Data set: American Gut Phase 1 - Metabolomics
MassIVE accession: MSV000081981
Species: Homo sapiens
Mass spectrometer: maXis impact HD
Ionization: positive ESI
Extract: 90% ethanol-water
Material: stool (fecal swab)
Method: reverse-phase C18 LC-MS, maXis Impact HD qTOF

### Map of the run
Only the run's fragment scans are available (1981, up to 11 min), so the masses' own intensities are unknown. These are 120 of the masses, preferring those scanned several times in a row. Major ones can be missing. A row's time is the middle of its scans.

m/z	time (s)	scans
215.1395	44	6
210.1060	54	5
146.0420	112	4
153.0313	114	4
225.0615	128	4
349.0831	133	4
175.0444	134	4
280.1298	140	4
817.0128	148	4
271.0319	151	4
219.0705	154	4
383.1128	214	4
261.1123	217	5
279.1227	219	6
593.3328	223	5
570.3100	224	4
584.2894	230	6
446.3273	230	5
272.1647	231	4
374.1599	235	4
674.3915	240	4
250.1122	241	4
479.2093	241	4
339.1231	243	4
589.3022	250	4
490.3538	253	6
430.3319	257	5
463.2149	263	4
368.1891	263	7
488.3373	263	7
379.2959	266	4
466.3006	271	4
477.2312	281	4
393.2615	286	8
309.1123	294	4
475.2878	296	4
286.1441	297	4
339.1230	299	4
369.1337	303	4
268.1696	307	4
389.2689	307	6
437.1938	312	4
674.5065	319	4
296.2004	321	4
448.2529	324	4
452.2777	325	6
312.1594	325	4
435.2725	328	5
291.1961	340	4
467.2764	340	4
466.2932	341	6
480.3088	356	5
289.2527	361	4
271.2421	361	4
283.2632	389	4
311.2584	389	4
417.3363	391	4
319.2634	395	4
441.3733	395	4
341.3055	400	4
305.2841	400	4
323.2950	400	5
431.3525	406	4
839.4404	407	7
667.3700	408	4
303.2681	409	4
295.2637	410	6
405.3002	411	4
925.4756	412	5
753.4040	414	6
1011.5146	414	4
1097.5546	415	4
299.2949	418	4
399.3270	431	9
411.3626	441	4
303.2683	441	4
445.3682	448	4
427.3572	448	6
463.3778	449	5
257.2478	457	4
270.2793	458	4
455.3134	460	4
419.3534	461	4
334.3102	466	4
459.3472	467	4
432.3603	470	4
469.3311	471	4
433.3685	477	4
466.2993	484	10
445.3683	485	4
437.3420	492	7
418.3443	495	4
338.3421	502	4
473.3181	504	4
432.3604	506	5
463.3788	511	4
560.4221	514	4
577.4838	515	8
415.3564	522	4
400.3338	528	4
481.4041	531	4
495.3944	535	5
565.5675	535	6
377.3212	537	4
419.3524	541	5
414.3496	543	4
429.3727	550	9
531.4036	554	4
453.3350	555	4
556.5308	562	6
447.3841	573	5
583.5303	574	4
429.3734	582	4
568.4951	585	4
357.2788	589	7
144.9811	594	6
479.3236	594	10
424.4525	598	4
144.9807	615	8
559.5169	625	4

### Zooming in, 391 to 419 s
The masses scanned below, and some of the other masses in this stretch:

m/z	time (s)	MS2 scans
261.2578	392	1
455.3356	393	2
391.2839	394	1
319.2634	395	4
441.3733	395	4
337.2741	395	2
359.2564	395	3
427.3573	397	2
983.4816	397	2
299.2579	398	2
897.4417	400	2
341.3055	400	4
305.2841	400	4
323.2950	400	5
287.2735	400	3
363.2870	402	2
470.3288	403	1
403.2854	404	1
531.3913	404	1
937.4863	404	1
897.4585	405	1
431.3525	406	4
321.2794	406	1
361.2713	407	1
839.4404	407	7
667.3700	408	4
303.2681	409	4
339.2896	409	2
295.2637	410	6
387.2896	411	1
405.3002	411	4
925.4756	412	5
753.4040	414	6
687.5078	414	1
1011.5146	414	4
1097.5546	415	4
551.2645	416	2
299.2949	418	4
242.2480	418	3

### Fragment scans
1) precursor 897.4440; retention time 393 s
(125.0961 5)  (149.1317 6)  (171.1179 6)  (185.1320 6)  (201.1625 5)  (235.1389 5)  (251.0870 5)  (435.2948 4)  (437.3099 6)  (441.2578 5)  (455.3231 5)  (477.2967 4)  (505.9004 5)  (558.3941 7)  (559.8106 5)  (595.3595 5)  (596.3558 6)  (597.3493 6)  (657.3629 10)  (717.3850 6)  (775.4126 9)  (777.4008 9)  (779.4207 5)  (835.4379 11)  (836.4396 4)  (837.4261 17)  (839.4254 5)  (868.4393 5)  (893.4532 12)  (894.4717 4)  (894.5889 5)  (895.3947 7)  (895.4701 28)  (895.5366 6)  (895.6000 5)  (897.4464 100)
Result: Ion formula probably C43H70NaO18+. A better scan would help confirm this. (p = 0.79).
Assigned peaks: 897.4464 precursor | 868.4393 C42H69NaO17+• | 837.4261 C41H66NaO16+ (C2H4O2 lost) | 835.4379 C40H67O18+ (C3H3Na lost) | 777.4008 C39H62NaO14+ | 717.3850 C37H58NaO12+ | 657.3629 C35H54NaO10+ | 595.3595 C34H52NaO7+ | 558.3941 C34H54O6+• | 477.2967 C29H42NaO4+ | 455.3231 C22H47O9+ | 437.3099 C22H45O8+ | 435.2948 C22H43O8+ | 251.0870 C20H11+ | 185.1320 C14H17+ | 171.1179 C13H15+ | 149.1317 C11H17+ | 125.0961 C8H13O+

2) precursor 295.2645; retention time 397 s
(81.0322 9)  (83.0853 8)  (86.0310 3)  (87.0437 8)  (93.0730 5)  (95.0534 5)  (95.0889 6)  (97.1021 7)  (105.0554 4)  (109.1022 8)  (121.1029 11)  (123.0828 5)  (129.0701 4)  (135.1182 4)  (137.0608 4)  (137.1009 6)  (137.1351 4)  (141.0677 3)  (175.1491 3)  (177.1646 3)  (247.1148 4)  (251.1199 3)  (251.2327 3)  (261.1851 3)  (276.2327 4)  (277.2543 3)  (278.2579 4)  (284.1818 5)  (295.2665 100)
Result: Mass differences fit H2O to 277.2543. Fragments with one fitting formula: 109.1022 C8H13+, 97.1021 C7H13+, 87.0437 C4H7O2+, 83.0853 C6H11+.

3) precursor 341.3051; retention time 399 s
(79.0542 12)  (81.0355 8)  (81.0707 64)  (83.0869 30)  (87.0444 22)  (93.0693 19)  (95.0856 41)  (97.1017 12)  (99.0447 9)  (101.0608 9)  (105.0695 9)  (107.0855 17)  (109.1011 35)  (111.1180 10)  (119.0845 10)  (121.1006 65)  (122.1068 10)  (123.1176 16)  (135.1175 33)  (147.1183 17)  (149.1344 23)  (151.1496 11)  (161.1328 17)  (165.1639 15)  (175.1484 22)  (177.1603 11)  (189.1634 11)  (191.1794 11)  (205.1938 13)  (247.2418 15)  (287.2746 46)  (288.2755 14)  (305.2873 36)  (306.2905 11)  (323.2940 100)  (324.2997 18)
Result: Ion formula C21H41O3+; adduct and structure open. (p = 1.00).
Assigned peaks: 323.2940 C21H39O2+ (H2O lost) | 287.2746 C21H35+ (3 H2O lost) | 247.2418 C18H31+ | 175.1484 C13H19+ | 165.1639 C12H21+ | 161.1328 C12H17+ | 135.1175 C10H15+ | 123.1176 C9H15+ | 121.1006 C9H13+ | 109.1011 C8H13+ | 107.0855 C8H11+ | 105.0695 C8H9+ | 101.0608 C5H9O2+ | 99.0447 C5H7O2+ | 97.1017 C7H13+ | 95.0856 C7H11+ | 93.0693 C7H9+ | 87.0444 C4H7O2+ | 81.0707 C6H9+ | 79.0542 C6H7+

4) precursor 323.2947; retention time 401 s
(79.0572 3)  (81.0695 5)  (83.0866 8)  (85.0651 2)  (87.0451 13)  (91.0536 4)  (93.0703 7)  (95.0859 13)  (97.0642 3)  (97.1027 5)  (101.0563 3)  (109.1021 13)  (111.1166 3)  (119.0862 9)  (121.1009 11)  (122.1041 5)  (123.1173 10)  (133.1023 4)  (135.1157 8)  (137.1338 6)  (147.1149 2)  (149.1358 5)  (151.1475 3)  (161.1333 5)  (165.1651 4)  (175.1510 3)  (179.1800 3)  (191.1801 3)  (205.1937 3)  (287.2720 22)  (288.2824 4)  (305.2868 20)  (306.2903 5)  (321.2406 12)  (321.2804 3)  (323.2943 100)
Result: Ion formula C21H39O2+; adduct and structure open. (p = 0.99).
Assigned peaks: 323.2943 precursor | 288.2824 C21H36+• | 287.2720 C21H35+ (2 H2O lost) | 191.1801 C14H23+ | 179.1800 C13H23+ | 161.1333 C12H17+ | 151.1475 C11H19+ | 133.1023 C10H13+ | 123.1173 C9H15+ | 121.1009 C9H13+ | 119.0862 C9H11+ | 111.1166 C8H15+ | 109.1021 C8H13+ | 97.0642 C6H9O+ | 95.0859 C7H11+ | 93.0703 C7H9+ | 91.0536 C7H7+ | 87.0451 C4H7O2+ | 85.0651 C5H9O+ | 81.0695 C6H9+

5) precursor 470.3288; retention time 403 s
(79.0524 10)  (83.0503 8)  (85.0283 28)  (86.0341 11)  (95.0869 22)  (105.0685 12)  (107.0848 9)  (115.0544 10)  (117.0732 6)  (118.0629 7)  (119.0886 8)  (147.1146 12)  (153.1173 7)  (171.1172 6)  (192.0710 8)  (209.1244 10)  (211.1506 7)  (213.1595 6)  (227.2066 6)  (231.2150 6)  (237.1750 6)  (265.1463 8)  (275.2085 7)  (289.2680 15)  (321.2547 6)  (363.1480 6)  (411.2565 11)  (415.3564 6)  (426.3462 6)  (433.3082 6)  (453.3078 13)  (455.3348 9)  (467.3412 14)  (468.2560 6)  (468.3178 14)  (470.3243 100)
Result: Mass differences fit C3H9N to 411.2565. Fragments with one fitting formula: 171.1172 C13H15+, 115.0544 C9H7+, 107.0848 C8H11+, 85.0283 C4H5O2+.

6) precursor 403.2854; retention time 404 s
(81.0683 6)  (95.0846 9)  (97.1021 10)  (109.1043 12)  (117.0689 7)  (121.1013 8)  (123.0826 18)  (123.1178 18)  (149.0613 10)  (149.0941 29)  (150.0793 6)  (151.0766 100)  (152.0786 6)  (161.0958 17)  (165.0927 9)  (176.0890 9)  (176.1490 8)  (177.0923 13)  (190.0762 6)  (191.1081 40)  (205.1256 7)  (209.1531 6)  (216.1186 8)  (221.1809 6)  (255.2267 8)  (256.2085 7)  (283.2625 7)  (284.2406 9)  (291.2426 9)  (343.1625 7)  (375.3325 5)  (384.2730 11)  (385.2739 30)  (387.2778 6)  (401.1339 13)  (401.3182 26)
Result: Ion formula probably C25H39O4+.

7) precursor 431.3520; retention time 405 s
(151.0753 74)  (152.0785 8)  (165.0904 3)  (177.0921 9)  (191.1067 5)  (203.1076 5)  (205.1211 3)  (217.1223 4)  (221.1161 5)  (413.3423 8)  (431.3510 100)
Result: Ion formula C28H47O3+; adduct and structure open. (p = 1.00). Class: Prenol lipids.
Assigned peaks: 431.3510 precursor | 413.3423 C28H45O2+ (H2O lost) | 221.1161 C13H17O3+ | 217.1223 C14H17O2+ | 203.1076 C13H15O2+ | 191.1067 C12H15O2+ | 177.0921 C11H13O2+ | 165.0904 C10H13O2+ | 151.0753 C9H11O2+

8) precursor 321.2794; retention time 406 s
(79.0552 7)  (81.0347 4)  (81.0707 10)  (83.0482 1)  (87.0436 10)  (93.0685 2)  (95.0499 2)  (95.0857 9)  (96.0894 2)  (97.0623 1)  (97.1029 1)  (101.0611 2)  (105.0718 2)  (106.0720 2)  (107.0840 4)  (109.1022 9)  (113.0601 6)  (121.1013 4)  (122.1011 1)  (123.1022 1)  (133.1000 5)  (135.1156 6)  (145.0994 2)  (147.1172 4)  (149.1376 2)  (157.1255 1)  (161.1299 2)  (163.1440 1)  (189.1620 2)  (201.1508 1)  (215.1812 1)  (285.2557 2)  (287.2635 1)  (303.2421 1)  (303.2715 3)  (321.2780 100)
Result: Ion formula C21H37O2+; adduct and structure open. (p = 1.00).
Assigned peaks: 321.2780 precursor | 147.1172 C11H15+ | 121.1013 C9H13+ | 113.0601 C6H9O2+ | 109.1022 C8H13+ | 95.0857 C7H11+ | 95.0499 C6H7O+ | 87.0436 C4H7O2+ | 83.0482 C5H7O+ | 81.0707 C6H9+ | 79.0552 C6H7+

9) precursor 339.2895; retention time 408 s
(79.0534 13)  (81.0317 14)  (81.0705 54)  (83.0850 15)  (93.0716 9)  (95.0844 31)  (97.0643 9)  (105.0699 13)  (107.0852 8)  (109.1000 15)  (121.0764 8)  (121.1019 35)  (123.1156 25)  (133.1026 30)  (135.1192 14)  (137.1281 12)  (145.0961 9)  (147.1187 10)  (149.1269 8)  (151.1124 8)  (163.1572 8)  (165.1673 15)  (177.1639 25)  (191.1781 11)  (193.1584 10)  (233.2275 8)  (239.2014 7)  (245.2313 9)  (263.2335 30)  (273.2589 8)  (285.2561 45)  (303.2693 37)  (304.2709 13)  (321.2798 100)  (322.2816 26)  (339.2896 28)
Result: Ion formula C21H39O3+; adduct and structure open. (p = 0.99).
Assigned peaks: 339.2896 precursor | 321.2798 C21H37O2+ (H2O lost) | 303.2693 C21H35O+ (2 H2O lost) | 273.2589 C20H33+ | 239.2014 C15H27O2+ | 233.2275 C17H29+ | 193.1584 C13H21O+ | 177.1639 C13H21+ | 151.1124 C10H15O+ | 121.1019 C9H13+ | 107.0852 C8H11+ | 105.0699 C8H9+ | 97.0643 C6H9O+ | 83.0850 C6H11+ | 81.0705 C6H9+ | 79.0534 C6H7+

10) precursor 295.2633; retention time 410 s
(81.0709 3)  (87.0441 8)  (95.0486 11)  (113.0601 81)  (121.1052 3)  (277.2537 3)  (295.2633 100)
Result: C19H35O2+; most likely C19H34O2 as [M+H]+. No structure assigned. (p = 0.71).
Candidates for C19H34O2 [M+H]+, with the chance of each: 0.17 tridecyl (2E,4E)-hexa-2,4-dienoate, CC=CC=CC(=O)OCCCCCCCCCCCCC | 0.83 not listed
Assigned peaks: 295.2633 precursor | 113.0601 C6H9O2+ | 95.0486 C6H7O+ | 87.0441 C4H7O2+ | 81.0709 C6H9+

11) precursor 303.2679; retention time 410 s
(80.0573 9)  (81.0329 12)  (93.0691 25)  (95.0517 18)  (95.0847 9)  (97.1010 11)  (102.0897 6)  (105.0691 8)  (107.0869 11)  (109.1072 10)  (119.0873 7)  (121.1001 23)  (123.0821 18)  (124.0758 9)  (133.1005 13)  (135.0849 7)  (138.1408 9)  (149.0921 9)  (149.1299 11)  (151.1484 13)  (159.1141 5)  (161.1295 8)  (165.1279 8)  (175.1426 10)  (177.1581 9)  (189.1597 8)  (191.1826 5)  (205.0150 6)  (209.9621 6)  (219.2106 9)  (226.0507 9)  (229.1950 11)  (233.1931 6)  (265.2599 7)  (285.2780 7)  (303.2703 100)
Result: Ion formula probably C21H35O+.

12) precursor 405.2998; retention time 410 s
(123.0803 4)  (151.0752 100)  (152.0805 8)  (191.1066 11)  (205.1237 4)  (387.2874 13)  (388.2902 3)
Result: Ion formula C25H41O4+; adduct and structure open. (p = 1.00). Class: Prenol lipids.
Assigned peaks: 387.2874 C25H39O3+ (H2O lost) | 205.1237 C13H17O2+ | 191.1066 C12H15O2+ | 151.0752 C9H11O2+

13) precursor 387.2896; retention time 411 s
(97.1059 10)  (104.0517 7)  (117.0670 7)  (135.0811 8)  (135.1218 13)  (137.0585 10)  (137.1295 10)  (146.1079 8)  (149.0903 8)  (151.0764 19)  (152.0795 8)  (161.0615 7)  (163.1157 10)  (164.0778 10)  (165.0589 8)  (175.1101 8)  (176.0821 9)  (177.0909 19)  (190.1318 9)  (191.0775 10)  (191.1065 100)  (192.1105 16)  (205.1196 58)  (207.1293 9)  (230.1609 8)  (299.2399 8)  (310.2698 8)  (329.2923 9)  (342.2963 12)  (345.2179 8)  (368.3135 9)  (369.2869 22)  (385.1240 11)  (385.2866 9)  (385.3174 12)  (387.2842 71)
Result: Fragments with one fitting formula: 151.0764 C9H11O2+, 135.0811 C9H11O+.

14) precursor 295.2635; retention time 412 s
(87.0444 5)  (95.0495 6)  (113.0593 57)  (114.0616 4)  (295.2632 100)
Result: C19H35O2+; most likely C19H34O2 as [M+H]+. No structure assigned. (p = 0.72).
Candidates for C19H34O2 [M+H]+, with the chance of each: 0.17 tridecyl (2E,4E)-hexa-2,4-dienoate, CC=CC=CC(=O)OCCCCCCCCCCCCC | 0.83 not listed
Assigned peaks: 295.2632 precursor | 113.0593 C6H9O2+ | 95.0495 C6H7O+ | 87.0444 C4H7O2+

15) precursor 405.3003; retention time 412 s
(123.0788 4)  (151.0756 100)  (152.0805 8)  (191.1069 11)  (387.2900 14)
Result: Ion formula probably C25H41O4+. A better scan would help confirm this. (p = 0.86).
Assigned peaks: 387.2900 C25H39O3+ (H2O lost) | 191.1069 C12H15O2+ | 151.0756 C9H11O2+

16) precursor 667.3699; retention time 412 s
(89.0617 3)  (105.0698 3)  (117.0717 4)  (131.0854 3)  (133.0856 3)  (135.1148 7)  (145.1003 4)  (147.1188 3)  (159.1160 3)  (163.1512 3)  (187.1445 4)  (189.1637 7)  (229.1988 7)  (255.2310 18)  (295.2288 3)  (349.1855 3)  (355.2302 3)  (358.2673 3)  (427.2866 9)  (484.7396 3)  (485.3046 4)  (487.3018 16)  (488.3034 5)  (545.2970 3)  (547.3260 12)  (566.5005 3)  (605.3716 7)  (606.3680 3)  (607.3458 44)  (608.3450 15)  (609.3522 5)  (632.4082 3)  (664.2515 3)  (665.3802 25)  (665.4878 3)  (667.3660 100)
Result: Fragments with one fitting formula: 131.0854 C10H11+, 105.0698 C8H9+.

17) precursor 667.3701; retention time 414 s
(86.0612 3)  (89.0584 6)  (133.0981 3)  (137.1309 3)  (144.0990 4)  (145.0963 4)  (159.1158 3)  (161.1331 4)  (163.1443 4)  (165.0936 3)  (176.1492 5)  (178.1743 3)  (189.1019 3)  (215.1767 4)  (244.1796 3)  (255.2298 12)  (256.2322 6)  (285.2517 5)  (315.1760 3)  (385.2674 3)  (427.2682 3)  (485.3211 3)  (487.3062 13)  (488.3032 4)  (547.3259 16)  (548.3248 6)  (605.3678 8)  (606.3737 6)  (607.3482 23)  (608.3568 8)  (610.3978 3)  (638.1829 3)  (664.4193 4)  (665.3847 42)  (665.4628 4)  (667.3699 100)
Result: Mass differences fit C2H4O2 to 607.3482, C6H12O6 to 487.3062. Fragments with one fitting formula: 163.1443 C7H19N2O2+, 161.1331 C12H17+.

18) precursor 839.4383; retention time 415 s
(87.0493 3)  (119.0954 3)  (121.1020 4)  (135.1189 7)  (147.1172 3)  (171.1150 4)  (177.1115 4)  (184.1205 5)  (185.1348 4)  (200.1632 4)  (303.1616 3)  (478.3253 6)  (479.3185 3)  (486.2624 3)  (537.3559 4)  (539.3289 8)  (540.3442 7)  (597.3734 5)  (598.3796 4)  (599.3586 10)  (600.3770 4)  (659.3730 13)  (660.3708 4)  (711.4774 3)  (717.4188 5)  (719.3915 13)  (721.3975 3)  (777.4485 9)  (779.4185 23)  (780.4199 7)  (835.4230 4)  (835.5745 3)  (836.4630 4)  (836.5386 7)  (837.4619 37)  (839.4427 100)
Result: Ion formula probably C41H68NaO16+. A better scan would help confirm this.

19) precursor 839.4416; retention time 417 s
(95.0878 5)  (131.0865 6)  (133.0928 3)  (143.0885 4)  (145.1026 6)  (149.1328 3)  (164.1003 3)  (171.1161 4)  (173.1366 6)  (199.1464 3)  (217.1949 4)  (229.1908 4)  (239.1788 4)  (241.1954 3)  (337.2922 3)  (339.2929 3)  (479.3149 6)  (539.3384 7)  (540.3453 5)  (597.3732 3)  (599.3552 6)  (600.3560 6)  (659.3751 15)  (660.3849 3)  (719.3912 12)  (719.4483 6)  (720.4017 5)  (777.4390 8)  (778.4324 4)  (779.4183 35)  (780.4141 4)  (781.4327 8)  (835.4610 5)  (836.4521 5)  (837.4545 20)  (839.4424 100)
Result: Ion formula probably C41H68NaO16+. A better scan would help confirm this. (p = 0.76).
Assigned peaks: 839.4424 precursor | 781.4327 C39H66NaO14+ (C2H2O2 lost) | 779.4183 C39H64NaO14+ (C2H4O2 lost) | 777.4390 C40H66NaO13+ (CH2O3 lost) | 720.4017 C37H61NaO12+• | 659.3751 C35H56NaO10+ | 599.3552 C33H52NaO8+ | 597.3732 C34H54NaO7+ | 540.3453 C31H49NaO6+• | 479.3149 C29H44NaO4+ | 241.1954 C18H25+ | 239.1788 C18H23+ | 217.1949 C16H25+ | 171.1161 C13H15+ | 149.1328 C11H17+ | 131.0865 C10H11+

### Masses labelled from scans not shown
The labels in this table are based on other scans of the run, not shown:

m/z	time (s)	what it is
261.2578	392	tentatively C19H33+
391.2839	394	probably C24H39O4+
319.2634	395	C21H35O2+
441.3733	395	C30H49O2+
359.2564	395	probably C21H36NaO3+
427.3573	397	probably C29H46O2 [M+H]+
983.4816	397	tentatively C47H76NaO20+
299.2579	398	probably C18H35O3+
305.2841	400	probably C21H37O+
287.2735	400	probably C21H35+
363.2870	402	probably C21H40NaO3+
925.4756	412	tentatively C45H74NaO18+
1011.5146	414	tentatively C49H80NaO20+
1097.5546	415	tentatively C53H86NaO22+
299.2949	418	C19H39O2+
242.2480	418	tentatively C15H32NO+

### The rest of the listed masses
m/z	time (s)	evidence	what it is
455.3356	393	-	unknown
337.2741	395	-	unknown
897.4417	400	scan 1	tentatively C43H70NaO18+
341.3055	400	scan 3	C21H41O3+
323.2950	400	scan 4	C21H39O2+
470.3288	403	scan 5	unknown
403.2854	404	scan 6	tentatively C25H39O4+
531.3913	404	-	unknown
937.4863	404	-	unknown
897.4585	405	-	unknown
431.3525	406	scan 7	C28H47O3+
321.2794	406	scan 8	C21H37O2+
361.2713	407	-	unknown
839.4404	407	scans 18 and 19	tentatively C41H68NaO16+
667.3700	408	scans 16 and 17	unknown
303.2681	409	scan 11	tentatively C21H35O+
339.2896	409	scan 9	C21H39O3+
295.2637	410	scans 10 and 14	probably C19H34O2 [M+H]+
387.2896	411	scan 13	unknown
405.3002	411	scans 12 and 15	C25H41O4+
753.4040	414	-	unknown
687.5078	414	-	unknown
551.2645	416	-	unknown